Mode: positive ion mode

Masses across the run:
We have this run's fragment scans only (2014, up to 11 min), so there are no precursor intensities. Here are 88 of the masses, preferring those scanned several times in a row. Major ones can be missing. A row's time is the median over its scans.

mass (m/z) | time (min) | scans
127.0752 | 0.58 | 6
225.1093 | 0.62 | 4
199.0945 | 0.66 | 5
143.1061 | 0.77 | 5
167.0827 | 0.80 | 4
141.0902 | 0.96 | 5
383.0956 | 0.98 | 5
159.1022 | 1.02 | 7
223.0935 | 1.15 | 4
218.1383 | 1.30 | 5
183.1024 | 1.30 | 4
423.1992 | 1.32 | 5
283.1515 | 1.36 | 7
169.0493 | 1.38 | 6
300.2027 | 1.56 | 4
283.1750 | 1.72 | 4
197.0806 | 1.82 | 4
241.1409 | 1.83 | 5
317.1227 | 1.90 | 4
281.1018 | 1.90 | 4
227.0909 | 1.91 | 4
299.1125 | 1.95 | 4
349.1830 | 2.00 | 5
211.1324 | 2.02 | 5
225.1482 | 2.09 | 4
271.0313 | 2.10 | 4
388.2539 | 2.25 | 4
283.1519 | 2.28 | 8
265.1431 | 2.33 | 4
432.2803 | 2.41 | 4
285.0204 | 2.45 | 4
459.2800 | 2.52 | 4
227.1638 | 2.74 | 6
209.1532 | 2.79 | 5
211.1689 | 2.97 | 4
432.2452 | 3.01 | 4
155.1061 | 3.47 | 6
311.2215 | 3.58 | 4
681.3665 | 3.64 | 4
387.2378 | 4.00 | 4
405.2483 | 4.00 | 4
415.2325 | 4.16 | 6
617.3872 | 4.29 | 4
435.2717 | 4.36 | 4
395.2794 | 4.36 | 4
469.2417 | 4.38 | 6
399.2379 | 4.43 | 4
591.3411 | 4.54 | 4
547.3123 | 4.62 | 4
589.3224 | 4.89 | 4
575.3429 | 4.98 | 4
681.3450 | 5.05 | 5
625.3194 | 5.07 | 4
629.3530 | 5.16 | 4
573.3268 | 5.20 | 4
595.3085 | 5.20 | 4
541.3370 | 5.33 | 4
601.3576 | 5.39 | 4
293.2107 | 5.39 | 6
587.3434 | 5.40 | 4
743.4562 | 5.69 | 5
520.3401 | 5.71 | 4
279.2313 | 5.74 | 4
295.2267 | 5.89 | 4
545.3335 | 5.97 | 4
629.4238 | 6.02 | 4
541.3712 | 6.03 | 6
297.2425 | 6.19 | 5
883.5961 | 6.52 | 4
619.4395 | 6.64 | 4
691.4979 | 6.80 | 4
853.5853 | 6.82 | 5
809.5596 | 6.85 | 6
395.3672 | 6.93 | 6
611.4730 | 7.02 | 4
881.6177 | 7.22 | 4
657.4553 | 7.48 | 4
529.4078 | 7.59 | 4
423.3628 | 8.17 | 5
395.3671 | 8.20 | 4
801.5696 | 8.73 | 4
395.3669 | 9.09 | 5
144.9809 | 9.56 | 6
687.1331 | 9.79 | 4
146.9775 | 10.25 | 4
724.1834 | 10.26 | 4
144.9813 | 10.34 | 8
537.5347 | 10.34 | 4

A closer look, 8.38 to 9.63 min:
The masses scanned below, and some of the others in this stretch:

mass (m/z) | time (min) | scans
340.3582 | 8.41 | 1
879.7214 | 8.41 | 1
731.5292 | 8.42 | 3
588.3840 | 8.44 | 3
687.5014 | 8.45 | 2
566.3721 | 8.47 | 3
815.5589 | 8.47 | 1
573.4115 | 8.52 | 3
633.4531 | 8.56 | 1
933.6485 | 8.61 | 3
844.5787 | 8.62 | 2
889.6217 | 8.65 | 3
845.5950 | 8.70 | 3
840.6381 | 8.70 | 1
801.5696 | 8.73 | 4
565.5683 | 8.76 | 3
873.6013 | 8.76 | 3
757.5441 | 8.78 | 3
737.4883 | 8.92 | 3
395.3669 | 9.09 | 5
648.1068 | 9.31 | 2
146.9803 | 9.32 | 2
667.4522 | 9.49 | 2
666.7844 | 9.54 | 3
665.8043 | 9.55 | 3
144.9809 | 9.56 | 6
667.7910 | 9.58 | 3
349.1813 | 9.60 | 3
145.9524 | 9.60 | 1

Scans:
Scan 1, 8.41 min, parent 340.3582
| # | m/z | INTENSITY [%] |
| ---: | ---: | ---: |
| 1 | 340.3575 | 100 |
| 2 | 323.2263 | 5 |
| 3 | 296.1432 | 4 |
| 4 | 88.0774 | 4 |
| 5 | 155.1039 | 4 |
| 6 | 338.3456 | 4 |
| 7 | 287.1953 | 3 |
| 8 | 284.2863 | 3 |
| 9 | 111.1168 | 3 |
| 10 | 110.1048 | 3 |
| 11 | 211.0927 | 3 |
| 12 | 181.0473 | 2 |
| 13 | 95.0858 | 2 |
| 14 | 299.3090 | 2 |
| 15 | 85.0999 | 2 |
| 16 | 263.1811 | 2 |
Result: Ion formula probably C22H46NO+. This scan alone may not settle the call.

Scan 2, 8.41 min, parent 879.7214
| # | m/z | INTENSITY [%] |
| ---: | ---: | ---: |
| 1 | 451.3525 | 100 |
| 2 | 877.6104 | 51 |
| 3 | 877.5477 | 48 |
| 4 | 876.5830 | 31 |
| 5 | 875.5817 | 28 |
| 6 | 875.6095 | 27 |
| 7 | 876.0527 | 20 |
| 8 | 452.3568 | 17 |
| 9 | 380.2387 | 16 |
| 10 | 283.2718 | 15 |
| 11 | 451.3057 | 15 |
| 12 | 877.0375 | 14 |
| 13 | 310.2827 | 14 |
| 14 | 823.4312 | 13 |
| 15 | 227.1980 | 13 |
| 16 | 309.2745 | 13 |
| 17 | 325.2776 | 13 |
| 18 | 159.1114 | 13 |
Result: Ion formula probably C58H96NaO4+. This scan alone may not settle the call. Some main peaks are unassigned, so the spectrum may be mixed.

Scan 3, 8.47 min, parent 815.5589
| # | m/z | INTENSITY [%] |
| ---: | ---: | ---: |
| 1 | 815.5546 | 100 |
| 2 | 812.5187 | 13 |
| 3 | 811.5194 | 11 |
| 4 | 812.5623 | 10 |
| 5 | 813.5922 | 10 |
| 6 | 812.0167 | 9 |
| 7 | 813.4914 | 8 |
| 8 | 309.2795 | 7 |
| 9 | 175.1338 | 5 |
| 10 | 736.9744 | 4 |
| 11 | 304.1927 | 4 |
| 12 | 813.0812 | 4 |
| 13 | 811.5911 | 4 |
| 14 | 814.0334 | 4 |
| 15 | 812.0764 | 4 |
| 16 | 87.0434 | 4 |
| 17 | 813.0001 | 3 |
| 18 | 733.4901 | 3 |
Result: Ion formula probably C42H82NNaO10P+. What was isolated is the M+1 isotope of that ion.

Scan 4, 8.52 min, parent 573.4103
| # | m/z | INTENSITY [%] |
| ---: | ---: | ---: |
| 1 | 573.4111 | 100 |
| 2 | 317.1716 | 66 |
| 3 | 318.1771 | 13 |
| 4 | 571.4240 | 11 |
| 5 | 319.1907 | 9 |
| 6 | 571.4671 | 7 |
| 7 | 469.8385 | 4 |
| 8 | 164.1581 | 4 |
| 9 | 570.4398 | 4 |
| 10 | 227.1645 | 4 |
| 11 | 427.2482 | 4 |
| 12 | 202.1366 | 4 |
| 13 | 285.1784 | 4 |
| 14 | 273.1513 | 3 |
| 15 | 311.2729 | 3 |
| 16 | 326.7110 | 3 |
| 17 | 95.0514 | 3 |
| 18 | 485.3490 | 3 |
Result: Ion formula probably C33H58NaO6+. This scan alone may not settle the call.
Peak formulas, by exact mass:
  311.2729 C23H35+
  317.1716 C17H26NaO4+
  573.4111 C33H58NaO6+ precursor

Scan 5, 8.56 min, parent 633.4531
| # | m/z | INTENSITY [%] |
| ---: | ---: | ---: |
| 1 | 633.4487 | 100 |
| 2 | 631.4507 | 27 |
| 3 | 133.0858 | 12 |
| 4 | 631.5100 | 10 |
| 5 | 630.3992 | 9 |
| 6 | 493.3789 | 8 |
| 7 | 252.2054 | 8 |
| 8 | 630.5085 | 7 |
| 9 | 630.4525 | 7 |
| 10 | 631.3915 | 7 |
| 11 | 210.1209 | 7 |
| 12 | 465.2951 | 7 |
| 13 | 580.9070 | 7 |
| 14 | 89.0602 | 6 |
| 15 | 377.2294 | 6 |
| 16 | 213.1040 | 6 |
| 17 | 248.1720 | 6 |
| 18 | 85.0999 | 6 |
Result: By mass alone: 133.0858 C6H13O3+. No confident formula. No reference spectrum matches.

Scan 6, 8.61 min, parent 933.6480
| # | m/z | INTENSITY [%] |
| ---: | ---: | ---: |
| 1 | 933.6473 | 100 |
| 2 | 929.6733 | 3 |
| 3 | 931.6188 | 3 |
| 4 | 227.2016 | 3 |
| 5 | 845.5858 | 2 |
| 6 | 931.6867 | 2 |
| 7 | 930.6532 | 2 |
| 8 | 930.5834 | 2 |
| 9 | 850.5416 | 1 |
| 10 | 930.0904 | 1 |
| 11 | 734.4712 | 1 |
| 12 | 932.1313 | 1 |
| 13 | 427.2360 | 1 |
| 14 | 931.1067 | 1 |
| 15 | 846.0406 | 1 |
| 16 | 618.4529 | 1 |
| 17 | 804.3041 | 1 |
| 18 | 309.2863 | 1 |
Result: Ion formula probably C48H94NaO15+. This ion alone may not settle the call.

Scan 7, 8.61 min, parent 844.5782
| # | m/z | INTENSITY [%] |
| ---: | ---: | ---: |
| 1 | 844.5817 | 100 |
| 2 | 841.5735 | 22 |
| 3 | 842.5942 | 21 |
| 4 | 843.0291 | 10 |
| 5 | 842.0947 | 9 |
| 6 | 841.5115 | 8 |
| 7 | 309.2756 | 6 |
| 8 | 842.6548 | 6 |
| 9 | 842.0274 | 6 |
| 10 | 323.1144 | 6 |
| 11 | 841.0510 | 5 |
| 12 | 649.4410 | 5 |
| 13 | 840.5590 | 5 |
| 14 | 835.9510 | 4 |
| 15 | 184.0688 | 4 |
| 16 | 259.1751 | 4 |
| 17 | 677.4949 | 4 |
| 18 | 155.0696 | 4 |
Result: Ion formula probably C47H84NNaO8P+. This ion alone may not settle the call.

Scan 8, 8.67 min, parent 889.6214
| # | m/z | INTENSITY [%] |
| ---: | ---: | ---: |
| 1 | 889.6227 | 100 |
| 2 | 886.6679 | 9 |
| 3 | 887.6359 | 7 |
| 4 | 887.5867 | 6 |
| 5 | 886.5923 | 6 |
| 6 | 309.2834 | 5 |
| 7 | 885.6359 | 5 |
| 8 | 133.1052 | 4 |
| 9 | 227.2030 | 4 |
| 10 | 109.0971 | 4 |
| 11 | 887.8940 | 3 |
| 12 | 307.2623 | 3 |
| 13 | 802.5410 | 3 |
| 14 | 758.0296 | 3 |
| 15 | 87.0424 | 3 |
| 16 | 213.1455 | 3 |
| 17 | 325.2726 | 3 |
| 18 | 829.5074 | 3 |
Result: Ion formula probably C46H90NaO14+. This scan alone may not settle the call.

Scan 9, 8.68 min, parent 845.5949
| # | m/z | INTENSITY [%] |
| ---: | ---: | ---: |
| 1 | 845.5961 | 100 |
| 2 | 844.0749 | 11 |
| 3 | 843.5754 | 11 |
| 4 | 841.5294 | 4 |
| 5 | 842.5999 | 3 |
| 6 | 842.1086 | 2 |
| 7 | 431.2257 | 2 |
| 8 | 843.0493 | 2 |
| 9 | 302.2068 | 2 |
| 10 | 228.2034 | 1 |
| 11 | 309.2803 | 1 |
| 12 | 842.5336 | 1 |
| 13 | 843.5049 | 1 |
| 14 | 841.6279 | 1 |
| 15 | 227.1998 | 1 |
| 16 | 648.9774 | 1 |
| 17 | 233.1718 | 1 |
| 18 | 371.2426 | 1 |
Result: Ion formula probably C44H86NaO13+. This scan alone may not settle the call.

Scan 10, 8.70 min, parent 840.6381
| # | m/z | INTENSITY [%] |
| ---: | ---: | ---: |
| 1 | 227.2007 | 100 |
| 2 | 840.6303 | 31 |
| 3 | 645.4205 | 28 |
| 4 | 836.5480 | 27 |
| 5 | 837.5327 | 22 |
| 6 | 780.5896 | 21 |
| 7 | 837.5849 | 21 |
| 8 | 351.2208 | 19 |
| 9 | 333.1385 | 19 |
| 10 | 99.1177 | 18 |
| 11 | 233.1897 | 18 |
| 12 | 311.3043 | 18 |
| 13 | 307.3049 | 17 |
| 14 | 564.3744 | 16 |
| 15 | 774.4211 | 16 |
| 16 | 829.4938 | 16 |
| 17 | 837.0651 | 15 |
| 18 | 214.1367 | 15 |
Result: Ion formula probably C44H90NO13+. This scan alone may not settle the call.

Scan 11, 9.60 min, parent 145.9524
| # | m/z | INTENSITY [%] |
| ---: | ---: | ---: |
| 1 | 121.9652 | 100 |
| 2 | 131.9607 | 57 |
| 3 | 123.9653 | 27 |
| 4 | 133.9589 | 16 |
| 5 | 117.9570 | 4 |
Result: Reads as inorganic or metal-containing ion.

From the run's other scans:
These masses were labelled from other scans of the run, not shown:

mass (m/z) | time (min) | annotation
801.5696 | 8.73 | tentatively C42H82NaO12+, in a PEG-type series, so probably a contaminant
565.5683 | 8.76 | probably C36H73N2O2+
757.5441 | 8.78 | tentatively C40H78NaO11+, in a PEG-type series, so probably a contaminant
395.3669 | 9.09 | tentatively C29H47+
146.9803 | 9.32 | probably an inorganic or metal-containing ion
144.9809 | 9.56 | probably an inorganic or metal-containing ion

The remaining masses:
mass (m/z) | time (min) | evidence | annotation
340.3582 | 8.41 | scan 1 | tentatively C22H46NO+
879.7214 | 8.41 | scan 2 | tentatively C58H96NaO4+ (the spectrum may be mixed)
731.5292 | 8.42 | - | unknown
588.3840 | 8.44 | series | probably an ethoxylated polymer, one of a series 44.026 Da apart in neutral mass
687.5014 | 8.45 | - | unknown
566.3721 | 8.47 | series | probably an ethoxylated polymer, one of a series 44.026 Da apart in neutral mass
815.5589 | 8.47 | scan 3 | perhaps an isotope peak of C42H82NNaO10P+
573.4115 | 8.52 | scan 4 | tentatively C33H58NaO6+
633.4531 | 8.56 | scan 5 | unknown
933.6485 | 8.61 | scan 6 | tentatively C48H94NaO15+, in a PEG-type series, so probably a contaminant
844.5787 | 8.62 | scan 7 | tentatively C47H84NNaO8P+
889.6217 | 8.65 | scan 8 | tentatively C46H90NaO14+, in a PEG-type series, so probably a contaminant
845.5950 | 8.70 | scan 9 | tentatively C44H86NaO13+, in a PEG-type series, so probably a contaminant
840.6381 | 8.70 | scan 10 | tentatively C44H90NO13+
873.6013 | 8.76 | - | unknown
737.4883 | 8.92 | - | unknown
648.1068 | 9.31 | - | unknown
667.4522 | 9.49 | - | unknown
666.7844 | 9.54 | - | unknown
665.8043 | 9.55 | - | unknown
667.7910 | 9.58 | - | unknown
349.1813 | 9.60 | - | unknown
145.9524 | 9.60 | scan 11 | probably an inorganic or metal-containing ion